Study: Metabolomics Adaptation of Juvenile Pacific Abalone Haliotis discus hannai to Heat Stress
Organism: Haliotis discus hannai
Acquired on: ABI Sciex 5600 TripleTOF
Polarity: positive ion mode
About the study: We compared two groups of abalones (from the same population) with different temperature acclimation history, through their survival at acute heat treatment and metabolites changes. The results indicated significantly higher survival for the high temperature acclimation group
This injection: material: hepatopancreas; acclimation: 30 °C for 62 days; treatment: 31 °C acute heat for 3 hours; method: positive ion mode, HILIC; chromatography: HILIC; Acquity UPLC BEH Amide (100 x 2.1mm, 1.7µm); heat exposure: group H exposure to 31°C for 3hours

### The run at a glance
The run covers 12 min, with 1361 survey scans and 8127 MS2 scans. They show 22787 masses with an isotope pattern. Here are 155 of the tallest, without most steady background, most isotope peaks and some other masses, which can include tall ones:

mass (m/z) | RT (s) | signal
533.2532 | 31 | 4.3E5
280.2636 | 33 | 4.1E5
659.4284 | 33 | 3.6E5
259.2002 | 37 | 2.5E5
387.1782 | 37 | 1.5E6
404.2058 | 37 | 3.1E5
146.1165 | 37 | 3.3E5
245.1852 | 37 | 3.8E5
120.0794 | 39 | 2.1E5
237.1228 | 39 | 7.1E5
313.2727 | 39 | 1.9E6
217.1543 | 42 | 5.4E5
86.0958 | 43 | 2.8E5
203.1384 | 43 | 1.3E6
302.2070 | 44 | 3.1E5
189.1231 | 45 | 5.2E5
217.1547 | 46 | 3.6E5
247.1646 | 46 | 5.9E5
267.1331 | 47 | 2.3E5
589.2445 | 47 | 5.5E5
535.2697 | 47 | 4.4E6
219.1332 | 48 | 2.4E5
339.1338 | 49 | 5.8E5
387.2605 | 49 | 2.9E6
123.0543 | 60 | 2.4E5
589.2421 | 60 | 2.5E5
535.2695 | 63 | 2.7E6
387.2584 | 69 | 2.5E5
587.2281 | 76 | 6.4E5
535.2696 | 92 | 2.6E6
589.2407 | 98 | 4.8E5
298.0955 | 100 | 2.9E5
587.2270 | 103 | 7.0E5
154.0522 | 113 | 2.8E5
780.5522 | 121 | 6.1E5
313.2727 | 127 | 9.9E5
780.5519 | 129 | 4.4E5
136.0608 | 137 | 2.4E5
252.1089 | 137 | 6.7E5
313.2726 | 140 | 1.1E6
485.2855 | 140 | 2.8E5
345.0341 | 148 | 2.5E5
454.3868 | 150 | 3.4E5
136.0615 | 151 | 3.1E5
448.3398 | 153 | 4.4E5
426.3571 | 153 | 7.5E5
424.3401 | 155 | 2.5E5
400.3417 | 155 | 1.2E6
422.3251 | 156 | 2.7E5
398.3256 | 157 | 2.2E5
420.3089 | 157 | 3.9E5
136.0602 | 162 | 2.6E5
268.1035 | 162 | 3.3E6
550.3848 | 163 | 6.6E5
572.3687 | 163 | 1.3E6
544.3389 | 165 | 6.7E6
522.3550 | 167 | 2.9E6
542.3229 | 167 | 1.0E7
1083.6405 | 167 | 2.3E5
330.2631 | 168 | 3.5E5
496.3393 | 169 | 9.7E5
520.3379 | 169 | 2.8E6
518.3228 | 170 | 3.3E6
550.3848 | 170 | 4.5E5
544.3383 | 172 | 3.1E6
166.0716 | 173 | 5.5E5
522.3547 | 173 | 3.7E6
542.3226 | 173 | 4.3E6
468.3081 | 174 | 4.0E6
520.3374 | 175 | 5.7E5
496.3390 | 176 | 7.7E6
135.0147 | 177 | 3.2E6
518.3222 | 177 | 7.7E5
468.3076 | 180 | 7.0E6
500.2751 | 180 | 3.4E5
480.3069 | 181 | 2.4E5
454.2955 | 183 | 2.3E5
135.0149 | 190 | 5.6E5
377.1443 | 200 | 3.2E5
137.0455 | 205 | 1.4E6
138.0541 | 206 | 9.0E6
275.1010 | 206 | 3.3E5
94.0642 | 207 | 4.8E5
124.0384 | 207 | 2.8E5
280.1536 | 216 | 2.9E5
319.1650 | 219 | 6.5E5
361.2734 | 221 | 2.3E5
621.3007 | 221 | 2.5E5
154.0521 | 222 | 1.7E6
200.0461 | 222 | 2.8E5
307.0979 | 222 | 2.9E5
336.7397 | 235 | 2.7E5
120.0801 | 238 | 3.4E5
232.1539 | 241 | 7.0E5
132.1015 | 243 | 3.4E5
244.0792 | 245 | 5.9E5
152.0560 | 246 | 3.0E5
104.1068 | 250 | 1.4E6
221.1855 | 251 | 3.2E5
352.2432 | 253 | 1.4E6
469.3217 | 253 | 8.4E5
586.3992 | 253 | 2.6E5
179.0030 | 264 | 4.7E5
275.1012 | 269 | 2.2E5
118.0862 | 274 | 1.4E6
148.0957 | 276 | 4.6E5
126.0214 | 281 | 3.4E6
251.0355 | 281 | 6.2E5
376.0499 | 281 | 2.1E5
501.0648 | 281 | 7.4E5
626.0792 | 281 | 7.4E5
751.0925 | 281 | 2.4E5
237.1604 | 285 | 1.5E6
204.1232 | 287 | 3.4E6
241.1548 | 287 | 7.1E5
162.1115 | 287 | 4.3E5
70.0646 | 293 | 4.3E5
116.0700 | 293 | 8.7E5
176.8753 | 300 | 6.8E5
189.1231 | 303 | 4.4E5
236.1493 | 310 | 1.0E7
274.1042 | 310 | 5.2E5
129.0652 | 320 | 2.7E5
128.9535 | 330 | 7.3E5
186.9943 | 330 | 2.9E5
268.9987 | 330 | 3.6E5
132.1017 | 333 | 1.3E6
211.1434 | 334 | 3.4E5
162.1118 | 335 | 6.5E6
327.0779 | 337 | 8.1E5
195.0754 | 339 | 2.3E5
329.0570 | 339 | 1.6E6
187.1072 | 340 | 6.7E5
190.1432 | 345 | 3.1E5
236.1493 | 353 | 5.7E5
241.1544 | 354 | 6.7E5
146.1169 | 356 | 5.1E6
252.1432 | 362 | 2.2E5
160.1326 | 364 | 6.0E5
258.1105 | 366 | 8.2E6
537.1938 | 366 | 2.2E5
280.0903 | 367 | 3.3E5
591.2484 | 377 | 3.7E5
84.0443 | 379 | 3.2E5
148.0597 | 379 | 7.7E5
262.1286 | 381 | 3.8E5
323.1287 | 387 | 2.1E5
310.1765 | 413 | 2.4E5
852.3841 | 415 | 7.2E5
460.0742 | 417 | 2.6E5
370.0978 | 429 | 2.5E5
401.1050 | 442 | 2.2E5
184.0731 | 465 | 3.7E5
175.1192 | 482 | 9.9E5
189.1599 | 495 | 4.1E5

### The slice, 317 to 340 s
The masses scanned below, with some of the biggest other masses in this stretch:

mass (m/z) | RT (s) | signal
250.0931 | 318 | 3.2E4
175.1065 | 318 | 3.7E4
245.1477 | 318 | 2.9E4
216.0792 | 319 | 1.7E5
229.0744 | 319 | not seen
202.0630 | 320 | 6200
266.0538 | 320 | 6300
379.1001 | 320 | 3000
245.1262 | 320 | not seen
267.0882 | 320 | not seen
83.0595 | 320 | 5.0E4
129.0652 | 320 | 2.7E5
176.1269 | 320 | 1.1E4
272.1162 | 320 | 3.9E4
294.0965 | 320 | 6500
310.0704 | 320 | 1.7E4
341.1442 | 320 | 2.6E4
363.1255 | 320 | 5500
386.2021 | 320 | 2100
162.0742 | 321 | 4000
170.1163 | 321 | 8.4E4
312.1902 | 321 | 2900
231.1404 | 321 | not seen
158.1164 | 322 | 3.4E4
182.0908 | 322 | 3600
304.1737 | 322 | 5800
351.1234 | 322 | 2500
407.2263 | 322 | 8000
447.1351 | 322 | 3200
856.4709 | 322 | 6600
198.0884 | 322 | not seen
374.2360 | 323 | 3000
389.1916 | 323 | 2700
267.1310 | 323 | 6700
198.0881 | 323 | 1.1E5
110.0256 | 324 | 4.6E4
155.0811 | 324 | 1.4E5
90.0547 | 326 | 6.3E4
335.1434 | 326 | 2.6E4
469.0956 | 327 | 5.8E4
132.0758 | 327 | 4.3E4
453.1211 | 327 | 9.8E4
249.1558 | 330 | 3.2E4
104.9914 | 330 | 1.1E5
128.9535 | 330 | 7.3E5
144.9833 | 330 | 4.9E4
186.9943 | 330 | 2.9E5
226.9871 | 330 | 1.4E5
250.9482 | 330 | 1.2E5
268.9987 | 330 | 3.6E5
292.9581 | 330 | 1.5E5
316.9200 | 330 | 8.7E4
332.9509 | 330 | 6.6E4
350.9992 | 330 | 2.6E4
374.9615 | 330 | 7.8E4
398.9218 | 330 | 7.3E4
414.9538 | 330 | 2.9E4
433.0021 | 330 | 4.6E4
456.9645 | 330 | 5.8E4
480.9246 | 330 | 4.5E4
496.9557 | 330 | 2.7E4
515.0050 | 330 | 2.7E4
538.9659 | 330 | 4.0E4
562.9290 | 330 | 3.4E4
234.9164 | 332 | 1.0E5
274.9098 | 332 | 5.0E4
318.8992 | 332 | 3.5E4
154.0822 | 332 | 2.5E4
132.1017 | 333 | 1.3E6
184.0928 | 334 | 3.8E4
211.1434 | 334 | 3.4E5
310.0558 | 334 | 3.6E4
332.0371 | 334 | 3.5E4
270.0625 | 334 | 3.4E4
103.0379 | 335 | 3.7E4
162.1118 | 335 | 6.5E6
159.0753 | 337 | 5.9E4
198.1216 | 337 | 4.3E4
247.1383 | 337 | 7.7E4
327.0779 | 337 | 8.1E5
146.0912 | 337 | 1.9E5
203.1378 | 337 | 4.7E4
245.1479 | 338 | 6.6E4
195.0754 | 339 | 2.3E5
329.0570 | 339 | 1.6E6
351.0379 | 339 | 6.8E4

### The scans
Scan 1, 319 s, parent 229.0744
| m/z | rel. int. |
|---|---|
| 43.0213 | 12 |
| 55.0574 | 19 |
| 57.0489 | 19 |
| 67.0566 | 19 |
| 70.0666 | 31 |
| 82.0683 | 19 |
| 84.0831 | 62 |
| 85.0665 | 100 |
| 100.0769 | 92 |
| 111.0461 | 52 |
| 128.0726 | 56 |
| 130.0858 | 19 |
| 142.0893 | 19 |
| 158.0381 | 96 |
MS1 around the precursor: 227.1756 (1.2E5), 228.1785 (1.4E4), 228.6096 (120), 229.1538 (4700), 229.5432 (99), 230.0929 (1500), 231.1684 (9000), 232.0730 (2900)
Fragments with one fitting formula: 111.0461 C6H7O2+, 84.0831 C5H10N+, 70.0666 C4H8N+. Often a marker: 84.0831 (lysine or pipecolate immonium), 70.0666 (proline immonium); isomers are possible. Formula: undetermined. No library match.

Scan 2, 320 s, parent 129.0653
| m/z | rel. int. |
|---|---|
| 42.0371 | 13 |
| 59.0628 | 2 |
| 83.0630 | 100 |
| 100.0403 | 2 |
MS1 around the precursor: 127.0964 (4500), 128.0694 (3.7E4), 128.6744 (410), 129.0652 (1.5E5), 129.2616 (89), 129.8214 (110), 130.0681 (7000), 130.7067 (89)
Ion C5H9N2O2+, likely [M+H]+ of C5H8N2O2; structure open.

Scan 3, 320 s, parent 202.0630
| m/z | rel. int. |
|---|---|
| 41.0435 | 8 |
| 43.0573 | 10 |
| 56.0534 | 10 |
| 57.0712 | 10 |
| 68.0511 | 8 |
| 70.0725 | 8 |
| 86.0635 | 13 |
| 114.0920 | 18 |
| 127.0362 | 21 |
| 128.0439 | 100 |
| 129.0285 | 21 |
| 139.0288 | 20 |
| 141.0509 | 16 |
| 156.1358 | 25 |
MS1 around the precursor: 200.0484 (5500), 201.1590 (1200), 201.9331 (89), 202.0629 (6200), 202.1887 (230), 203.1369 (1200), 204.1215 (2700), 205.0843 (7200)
Fragments with one fitting formula: 68.0511 C4H6N+, 57.0712 C4H9+. Formula: undetermined. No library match.

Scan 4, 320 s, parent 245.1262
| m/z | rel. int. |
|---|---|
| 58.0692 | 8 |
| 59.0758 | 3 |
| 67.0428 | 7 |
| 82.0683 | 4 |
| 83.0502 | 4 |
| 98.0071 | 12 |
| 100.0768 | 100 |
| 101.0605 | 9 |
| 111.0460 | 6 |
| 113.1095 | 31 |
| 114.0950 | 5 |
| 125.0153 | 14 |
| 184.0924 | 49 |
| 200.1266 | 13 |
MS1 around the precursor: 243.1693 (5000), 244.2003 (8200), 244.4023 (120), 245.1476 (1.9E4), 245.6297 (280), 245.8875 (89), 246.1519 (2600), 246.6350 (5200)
Fragments with one fitting formula: 113.1095 C6H13N2+, 111.0460 C6H7O2+. Formula: undetermined. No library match.

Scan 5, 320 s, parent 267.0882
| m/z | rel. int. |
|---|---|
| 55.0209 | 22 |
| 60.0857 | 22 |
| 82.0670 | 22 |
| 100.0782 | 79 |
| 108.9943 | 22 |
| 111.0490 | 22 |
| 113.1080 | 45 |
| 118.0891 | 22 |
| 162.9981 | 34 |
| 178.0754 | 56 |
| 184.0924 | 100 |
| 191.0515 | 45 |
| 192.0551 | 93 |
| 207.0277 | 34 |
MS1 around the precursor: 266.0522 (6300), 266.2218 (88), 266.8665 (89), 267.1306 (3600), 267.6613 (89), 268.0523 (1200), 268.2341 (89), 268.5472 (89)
Fragments with one fitting formula: 113.1080 C6H13N2+, 82.0670 C5H8N+. Formula: undetermined. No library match.

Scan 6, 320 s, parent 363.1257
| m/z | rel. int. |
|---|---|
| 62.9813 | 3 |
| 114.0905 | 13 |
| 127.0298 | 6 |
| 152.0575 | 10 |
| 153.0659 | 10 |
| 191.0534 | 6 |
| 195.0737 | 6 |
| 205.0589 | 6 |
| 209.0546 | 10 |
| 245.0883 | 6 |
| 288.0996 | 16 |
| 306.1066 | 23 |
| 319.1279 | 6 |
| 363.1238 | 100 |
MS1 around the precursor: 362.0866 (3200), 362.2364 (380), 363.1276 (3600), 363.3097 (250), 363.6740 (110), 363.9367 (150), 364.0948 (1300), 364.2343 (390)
Losses from the precursor: C2H5NO2 to 288.0996. Formula: undetermined. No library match.

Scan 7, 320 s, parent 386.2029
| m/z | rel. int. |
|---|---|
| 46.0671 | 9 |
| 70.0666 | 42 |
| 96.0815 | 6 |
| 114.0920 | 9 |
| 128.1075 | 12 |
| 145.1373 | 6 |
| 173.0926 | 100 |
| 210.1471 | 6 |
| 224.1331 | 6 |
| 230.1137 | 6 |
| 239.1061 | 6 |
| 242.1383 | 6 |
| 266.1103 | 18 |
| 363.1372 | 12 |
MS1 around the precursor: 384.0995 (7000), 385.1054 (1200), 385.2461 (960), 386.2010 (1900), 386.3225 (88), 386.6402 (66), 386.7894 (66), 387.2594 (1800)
Fragments with one fitting formula: 70.0666 C4H8N+. Often a marker: 70.0666 (proline immonium); isomers are possible. Tentative formulas, best first: C21H28N3O4+ 0.27. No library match.

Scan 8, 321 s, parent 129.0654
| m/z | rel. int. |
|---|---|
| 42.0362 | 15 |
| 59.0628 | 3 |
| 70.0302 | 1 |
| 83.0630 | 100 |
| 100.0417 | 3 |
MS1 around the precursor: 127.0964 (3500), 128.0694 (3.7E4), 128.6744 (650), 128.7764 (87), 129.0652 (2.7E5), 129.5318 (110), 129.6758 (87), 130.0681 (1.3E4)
Ion C5H9N2O2+, likely [M+H]+ of C5H8N2O2; structure open.

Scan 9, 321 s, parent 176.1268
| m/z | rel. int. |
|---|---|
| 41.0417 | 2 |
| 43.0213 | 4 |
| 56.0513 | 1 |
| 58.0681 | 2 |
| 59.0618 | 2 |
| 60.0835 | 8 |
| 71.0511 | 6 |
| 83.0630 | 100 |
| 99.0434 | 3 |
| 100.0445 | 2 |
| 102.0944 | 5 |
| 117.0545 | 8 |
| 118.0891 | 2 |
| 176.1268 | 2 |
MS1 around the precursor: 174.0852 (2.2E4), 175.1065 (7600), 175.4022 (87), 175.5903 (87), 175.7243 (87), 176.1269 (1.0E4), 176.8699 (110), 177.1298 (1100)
Fragments with one fitting formula: 117.0545 C5H9O3+. Formula: undetermined. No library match.

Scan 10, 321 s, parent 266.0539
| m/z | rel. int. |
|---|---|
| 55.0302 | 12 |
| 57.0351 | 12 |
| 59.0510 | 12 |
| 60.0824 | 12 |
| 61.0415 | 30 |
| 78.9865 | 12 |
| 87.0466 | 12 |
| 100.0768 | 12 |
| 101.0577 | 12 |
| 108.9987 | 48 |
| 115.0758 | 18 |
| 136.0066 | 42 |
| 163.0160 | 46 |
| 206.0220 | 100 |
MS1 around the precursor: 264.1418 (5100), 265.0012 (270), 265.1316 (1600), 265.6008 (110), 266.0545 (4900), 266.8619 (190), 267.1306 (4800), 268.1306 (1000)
Fragments with one fitting formula: 60.0824 C3H10N+, 59.0510 C3H7O+, 57.0351 C3H5O+, 55.0302 C2H3N2+. Formula: undetermined. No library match.

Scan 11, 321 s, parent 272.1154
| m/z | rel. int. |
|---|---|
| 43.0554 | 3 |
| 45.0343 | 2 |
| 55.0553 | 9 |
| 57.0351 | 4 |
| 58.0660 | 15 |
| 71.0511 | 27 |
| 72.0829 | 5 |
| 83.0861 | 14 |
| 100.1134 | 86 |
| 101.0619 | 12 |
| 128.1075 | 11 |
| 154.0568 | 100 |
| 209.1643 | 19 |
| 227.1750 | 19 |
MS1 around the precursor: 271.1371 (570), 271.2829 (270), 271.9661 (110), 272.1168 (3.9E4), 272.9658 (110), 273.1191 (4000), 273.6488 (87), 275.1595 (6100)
Fragments with one fitting formula: 101.0619 C5H9O2+, 100.1134 C6H14N+, 83.0861 C6H11+, 72.0829 C4H10N+, 71.0511 C4H7O+, 58.0660 C3H8N+, 55.0553 C4H7+. Formula: undetermined. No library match.

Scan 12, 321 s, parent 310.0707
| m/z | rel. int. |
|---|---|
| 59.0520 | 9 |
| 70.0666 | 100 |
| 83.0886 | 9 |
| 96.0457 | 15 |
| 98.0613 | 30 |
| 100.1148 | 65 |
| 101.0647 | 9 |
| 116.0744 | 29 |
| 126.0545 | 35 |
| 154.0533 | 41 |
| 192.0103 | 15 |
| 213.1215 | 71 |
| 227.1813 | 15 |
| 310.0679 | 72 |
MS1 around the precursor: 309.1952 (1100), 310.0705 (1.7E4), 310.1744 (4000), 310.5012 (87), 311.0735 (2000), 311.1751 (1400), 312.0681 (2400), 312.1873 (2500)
Fragments with one fitting formula: 70.0666 C4H8N+. Often a marker: 70.0666 (proline immonium); isomers are possible. Formula: undetermined. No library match.

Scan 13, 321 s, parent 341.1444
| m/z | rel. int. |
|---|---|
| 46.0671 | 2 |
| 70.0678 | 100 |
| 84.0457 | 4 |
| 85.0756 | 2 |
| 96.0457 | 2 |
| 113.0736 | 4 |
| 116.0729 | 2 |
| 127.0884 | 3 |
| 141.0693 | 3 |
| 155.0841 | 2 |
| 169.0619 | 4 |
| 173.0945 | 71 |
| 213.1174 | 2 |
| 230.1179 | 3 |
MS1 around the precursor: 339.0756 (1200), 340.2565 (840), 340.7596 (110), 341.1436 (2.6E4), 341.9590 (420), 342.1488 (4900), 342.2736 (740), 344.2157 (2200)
Ion formula probably C14H21N4O6+. Some main peaks are unassigned, so the spectrum may be mixed.

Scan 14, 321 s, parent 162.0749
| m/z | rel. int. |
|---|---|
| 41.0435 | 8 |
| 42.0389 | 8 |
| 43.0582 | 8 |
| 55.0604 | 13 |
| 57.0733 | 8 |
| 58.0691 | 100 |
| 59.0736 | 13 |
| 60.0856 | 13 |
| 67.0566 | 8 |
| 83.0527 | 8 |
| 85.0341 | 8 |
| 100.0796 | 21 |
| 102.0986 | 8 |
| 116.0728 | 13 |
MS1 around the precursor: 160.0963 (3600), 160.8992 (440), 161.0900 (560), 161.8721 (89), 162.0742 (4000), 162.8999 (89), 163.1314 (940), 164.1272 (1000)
Ion formula C6H12NO4+; adduct and structure open. Some main peaks are unassigned, so the spectrum may be mixed.

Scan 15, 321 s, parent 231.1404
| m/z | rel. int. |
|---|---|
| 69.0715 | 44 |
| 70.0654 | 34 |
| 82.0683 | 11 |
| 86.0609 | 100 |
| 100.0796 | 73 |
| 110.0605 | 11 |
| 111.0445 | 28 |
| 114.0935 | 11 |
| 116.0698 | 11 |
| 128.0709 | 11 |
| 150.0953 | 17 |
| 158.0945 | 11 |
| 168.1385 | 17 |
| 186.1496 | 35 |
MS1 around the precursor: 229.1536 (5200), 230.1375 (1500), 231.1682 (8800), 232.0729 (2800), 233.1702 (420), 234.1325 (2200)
Fragments with one fitting formula: 69.0715 C5H9+. Formula: undetermined. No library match.

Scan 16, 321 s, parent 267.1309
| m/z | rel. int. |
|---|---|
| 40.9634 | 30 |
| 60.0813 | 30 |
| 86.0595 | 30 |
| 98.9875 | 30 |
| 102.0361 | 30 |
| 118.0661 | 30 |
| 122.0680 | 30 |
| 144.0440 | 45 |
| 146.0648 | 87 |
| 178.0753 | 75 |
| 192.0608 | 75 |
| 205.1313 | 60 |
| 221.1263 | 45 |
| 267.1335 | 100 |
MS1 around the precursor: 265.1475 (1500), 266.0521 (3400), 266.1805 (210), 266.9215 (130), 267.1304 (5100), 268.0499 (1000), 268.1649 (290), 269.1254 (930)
Fragments with one fitting formula: 118.0661 C8H8N+, 86.0595 C4H8NO+, 60.0813 C3H10N+. Formula: undetermined. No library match.

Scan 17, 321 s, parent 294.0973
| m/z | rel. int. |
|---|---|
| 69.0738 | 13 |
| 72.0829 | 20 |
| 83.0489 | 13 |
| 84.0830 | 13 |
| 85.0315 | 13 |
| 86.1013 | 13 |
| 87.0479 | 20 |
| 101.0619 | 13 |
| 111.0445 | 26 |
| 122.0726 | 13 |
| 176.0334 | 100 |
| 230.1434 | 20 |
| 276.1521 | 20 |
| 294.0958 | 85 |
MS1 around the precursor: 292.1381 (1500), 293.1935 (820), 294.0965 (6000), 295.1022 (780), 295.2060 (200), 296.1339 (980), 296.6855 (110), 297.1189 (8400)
Fragments with one fitting formula: 101.0619 C5H9O2+, 84.0830 C5H10N+, 72.0829 C4H10N+. Formula: undetermined. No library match.

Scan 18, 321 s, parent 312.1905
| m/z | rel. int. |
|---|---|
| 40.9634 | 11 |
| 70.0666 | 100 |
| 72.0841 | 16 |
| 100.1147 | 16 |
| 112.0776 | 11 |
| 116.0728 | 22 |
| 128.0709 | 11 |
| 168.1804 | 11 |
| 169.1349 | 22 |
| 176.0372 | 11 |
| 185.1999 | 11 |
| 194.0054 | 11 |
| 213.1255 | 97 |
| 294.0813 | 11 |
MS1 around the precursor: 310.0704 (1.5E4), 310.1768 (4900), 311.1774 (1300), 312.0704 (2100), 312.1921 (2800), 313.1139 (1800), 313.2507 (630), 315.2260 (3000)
[M+H]+ of C15H25N3O4; probably Val-pro-pro, CC(C)C(N)C(=O)N1CCCC1C(=O)N1CCCC1C(=O)O or a near isomer.
Peak assignments:
  m/z 213.1255 C10H17N2O3+ (loss of C5H9NO)
  m/z 169.1349 C9H17N2O+ (loss of C6H9NO3)
  m/z 128.0709 C6H10NO2+ (loss of C9H16N2O2)
  m/z 116.0728 C5H10NO2+ (loss of C10H16N2O2)
  m/z 112.0776 C6H10NO+
  m/z 70.0666 C4H8N+
Possible structures for C15H25N3O4 [M+H]+ (probability):
  Val-pro-pro, CC(C)C(N)C(=O)N1CCCC1C(=O)N1CCCC1C(=O)O: 0.43
  CCCC(N)C(=O)N1CCCC1C(=O)N1CCCC1C(=O)O (in silico): 0.05
  Pro-Val-Pro, CC(C)C(NC(=O)C1CCCN1)C(=O)N1CCCC1C(=O)O: 0.05
  something else: 0.47

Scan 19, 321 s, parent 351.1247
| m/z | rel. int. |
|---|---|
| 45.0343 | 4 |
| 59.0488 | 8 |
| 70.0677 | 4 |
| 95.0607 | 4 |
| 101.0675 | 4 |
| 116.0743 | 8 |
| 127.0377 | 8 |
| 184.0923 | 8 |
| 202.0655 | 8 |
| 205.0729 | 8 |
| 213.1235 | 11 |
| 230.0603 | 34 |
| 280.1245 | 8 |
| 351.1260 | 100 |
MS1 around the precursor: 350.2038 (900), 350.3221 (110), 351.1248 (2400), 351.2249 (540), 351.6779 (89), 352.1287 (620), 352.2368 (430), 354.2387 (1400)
Fragments with one fitting formula: 59.0488 C3H7O+, 45.0343 C2H5O+. Formula: undetermined. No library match.

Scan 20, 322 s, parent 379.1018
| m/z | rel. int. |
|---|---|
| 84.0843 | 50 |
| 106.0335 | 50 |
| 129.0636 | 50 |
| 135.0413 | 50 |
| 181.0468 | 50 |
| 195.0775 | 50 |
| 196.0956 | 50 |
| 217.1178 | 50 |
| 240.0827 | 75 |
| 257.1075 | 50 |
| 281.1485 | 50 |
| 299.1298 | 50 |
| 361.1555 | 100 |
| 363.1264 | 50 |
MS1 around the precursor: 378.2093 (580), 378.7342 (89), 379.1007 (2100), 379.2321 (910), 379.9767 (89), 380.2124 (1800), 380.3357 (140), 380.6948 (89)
Elutes with scan 13, and the two masses fit one molecule, C14H20N4O6, as [M+H]+ there and [M+K]+ here. Without that clue: Formula: undetermined. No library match.

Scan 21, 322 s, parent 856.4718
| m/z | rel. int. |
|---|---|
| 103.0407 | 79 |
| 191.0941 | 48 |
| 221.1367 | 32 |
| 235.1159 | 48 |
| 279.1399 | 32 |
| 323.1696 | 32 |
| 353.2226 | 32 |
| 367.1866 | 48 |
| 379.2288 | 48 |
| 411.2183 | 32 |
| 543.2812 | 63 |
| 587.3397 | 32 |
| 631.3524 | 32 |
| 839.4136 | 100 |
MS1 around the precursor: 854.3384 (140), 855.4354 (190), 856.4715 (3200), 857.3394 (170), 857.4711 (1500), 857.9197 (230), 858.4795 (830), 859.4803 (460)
Formula: undetermined. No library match.

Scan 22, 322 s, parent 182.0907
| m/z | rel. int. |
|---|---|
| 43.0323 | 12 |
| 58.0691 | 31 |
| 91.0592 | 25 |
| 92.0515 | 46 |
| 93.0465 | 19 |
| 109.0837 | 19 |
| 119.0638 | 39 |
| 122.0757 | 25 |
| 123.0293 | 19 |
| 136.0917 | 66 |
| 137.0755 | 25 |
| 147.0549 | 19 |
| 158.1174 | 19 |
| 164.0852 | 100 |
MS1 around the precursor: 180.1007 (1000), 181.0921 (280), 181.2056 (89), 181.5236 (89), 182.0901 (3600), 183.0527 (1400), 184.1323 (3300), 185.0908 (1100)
Ion formula probably C8H12N3O2+. This spectrum alone may not be enough to confirm it. Some main peaks are unassigned, so the spectrum may be mixed.

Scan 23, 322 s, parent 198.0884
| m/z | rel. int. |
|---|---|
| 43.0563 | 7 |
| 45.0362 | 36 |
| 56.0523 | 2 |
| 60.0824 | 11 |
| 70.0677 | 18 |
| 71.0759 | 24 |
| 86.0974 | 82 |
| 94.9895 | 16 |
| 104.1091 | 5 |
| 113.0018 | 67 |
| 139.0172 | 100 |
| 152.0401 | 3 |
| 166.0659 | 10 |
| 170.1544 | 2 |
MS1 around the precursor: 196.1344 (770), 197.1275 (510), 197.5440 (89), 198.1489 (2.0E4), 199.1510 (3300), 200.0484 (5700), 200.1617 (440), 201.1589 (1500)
Ion formula C6H17NO4P+; adduct and structure open.
Peak assignments:
  m/z 139.0172 C3H8O4P+ (loss of C3H9N)
  m/z 113.0018 CH6O4P+ (loss of C5H11N)
  m/z 104.1091 C5H14NO+ (loss of CH3O3P)
  m/z 94.9895 CH4O3P+ (loss of C5H13NO)
  m/z 86.0974 C5H12N+ (loss of CH5O4P)
  m/z 60.0824 C3H10N+ (loss of C3H7O4P)

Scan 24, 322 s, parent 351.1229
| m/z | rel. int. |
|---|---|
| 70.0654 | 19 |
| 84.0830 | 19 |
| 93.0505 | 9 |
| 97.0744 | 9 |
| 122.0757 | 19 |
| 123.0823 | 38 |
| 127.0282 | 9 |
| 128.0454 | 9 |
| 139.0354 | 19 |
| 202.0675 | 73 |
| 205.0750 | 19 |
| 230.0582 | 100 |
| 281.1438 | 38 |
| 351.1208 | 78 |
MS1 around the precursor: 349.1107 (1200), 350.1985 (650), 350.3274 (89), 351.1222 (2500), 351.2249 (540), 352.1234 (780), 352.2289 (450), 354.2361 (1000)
Fragments with one fitting formula: 84.0830 C5H10N+, 70.0654 C4H8N+. Often a marker: 84.0830 (lysine or pipecolate immonium), 70.0654 (proline immonium); isomers are possible. Formula: undetermined. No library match.

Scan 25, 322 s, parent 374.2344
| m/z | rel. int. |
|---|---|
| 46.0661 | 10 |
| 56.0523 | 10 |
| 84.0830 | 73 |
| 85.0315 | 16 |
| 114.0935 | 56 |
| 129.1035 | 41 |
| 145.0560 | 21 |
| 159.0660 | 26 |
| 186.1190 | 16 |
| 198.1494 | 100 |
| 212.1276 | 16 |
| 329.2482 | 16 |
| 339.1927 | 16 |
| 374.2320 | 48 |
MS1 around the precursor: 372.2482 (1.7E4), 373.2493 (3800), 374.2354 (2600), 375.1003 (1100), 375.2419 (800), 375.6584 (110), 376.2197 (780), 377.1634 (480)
Fragments with one fitting formula: 114.0935 C6H12NO+, 84.0830 C5H10N+, 46.0661 C2H8N+. Often a marker: 84.0830 (lysine or pipecolate immonium); isomers are possible. Formula: undetermined. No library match.

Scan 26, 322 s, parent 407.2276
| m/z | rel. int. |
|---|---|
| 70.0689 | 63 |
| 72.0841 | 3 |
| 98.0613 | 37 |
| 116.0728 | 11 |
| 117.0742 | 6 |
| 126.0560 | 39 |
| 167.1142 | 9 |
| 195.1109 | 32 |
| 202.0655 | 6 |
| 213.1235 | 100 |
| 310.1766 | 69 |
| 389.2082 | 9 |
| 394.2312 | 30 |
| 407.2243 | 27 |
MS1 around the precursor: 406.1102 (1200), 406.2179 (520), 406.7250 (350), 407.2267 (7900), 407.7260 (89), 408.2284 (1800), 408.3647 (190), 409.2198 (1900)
Ion C20H31N4O5+, likely [M+H]+ of C20H30N4O5; structure open.
Peak assignments:
  m/z 310.1766 C15H24N3O4+ (loss of C5H7NO)
  m/z 213.1235 C10H17N2O3+ (loss of C10H14N2O2)
  m/z 202.0655 C15H8N+
  m/z 195.1109 C5H15N4O4+
  m/z 167.1142 C4H15N4O3+
  m/z 126.0560 C6H8NO2+
  m/z 116.0728 C5H10NO2+
  m/z 98.0613 C5H8NO+
Possible structures for C20H30N4O5 [M+H]+ (probability):
  O=C(O)C1CCCN1C(=O)C1CCCN1C(=O)C1CCCN1C(=O)C1CCCN1 (in silico): 0.22
  O=C(OC(=O)C1CCCN1C(=O)C1CCCN1)C1CCCN1C(=O)C1CCCN1: 0.04
  something else: 0.74

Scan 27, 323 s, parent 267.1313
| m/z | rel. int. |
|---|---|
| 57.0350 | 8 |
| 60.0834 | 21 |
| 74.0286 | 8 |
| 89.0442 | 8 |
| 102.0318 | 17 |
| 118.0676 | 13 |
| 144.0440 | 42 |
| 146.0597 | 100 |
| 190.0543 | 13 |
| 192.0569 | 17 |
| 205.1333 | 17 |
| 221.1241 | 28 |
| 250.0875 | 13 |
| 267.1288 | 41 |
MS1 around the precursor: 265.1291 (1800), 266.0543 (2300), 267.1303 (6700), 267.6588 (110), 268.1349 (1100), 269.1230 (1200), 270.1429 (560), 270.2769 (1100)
Fragments with one fitting formula: 57.0350 C3H5O+. Formula: undetermined. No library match.

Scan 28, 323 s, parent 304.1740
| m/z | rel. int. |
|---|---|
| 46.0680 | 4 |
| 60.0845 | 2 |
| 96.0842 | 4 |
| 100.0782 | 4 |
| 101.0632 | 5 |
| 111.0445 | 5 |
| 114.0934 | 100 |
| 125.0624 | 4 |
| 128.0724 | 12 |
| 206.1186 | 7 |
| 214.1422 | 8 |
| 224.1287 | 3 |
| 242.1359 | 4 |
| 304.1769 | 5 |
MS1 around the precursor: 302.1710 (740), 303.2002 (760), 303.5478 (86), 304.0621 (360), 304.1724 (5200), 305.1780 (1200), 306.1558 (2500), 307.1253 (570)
Ion formula probably C14H26NO6+. This spectrum alone may not be enough to confirm it.
Peak assignments:
  m/z 304.1769 C14H26NO6+ (precursor)
  m/z 206.1186 C12H16NO2+
  m/z 128.0724 C6H10NO2+ (loss of C8H16O4)
  m/z 114.0934 C6H12NO+ (loss of C8H14O5)
  m/z 111.0445 C6H7O2+ (loss of C8H19NO4)

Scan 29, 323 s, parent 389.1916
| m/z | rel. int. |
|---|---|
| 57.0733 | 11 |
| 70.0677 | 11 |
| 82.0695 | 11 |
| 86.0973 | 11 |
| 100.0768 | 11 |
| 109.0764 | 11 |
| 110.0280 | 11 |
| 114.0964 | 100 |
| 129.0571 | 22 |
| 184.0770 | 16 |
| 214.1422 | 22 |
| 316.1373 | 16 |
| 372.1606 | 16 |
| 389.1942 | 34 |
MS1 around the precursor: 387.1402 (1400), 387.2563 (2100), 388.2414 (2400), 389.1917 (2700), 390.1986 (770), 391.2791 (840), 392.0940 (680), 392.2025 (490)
Fragments with one fitting formula: 86.0973 C5H12N+. Formula: undetermined. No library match.

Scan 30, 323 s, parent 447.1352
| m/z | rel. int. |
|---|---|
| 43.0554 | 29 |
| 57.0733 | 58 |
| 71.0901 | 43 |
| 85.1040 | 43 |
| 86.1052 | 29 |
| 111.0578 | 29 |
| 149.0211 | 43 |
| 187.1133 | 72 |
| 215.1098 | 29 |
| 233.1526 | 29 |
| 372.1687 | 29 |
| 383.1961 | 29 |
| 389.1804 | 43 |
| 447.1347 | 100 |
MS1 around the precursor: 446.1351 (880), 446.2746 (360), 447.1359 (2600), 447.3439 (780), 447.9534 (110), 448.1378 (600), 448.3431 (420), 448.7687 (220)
Fragments with one fitting formula: 43.0554 C3H7+. Formula: undetermined. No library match.

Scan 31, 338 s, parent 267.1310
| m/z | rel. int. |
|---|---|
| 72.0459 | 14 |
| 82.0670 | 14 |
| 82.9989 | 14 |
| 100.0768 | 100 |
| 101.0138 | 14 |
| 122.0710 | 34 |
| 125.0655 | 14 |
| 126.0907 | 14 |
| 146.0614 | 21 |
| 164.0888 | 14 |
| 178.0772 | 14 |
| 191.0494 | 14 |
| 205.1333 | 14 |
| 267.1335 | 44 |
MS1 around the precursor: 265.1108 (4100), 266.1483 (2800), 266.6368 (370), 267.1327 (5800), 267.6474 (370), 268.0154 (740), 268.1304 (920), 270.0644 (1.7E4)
Ion C11H20N2NaO4+, likely [M+Na]+ of C11H20N2O4; structure open. This ion alone may not settle the call.
Peak assignments:
  m/z 267.1335 C11H20N2NaO4+ (precursor)
  m/z 205.1333 C10H18N2NaO+ (loss of CH2O3)
  m/z 146.0614 C9H8NO+
  m/z 126.0907 C5H13NNaO+ (loss of C6H7NO3)
  m/z 100.0768 C5H10NO+ (loss of C6H10NNaO3)
  m/z 82.0670 C5H8N+ (loss of C6H12NNaO4)
  m/z 72.0459 C3H6NO+ (loss of C8H14NNaO3)

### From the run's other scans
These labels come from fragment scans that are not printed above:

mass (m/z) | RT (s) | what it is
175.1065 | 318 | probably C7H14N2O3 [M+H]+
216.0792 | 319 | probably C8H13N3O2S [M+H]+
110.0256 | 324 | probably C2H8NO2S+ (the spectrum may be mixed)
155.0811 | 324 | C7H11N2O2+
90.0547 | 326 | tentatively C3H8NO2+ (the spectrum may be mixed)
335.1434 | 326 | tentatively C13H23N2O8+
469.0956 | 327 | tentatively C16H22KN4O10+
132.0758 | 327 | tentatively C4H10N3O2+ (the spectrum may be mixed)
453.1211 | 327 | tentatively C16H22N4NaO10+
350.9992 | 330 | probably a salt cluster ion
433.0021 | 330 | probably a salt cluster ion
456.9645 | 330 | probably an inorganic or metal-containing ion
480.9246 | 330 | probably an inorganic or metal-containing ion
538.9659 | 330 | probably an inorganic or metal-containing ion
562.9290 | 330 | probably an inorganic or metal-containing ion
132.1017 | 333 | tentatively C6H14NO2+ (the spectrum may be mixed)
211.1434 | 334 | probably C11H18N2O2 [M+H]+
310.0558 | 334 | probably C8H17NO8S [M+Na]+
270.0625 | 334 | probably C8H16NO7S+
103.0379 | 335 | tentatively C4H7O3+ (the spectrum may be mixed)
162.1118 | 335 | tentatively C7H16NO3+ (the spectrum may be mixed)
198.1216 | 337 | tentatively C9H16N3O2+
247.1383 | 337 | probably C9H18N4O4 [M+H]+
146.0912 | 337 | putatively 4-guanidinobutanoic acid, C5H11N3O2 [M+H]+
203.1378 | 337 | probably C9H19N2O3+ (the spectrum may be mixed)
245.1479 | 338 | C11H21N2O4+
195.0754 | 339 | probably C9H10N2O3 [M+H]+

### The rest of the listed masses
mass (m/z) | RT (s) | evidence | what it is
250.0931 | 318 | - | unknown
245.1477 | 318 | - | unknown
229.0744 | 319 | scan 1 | unknown
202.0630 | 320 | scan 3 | unknown
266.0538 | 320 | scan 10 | unknown
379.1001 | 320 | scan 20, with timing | probably [M+K]+ of the molecule that gives 341.1442 (tentatively C14H20N4O6)
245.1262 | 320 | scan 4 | unknown
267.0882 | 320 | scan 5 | unknown
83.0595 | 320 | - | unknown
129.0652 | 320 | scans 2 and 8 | probably C5H8N2O2 [M+H]+
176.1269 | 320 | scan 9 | unknown
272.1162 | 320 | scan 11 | unknown
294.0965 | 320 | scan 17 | unknown
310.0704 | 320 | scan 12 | unknown
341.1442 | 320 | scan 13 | tentatively C14H21N4O6+ (the spectrum may be mixed), which with 363.1255 and 379.1001 fits [M+H]+ of C14H20N4O6
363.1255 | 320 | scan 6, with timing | probably [M+Na]+ of the molecule that gives 341.1442 (tentatively C14H20N4O6)
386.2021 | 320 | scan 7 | unknown
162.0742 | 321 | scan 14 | probably C6H12NO4+ (the spectrum may be mixed)
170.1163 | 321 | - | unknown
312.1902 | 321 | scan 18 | likely Val-pro-pro or an isomer, C15H25N3O4 [M+H]+
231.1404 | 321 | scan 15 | unknown
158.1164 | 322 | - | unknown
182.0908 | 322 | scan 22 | tentatively C8H12N3O2+ (the spectrum may be mixed)
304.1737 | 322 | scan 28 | tentatively C14H26NO6+
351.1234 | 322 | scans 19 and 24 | unknown
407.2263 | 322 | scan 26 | probably C20H30N4O5 [M+H]+
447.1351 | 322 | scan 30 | unknown
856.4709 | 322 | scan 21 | unknown
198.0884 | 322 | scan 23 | C6H17NO4P+ (not in the survey scan, so doubtful)
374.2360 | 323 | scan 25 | unknown
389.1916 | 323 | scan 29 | unknown
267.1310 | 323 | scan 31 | probably C11H20N2O4 [M+Na]+
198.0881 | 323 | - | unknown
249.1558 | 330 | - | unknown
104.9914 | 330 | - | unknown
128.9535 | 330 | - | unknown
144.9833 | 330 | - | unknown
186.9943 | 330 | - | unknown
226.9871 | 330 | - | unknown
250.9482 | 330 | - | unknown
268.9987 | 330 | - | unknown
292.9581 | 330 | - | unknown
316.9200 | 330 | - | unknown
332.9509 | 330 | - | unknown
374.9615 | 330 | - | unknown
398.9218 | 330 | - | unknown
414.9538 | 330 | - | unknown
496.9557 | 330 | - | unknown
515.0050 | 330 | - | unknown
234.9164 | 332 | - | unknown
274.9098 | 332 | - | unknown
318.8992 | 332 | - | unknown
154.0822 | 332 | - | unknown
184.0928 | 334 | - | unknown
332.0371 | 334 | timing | probably [M+2Na-H]+ of the molecule that gives 310.0558 (C8H17NO8S)
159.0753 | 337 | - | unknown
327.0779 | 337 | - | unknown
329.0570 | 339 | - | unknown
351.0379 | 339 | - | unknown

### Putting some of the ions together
- At 320 s, 3 masses probably come from one molecule, C14H20N4O6: 341.1442 [M+H]+, 363.1255 [M+Na]+ and 379.1001 [M+K]+.
- At 334 s, 2 masses probably come from one molecule, C8H17NO8S: 310.0558 [M+Na]+ and 332.0371 [M+2Na-H]+.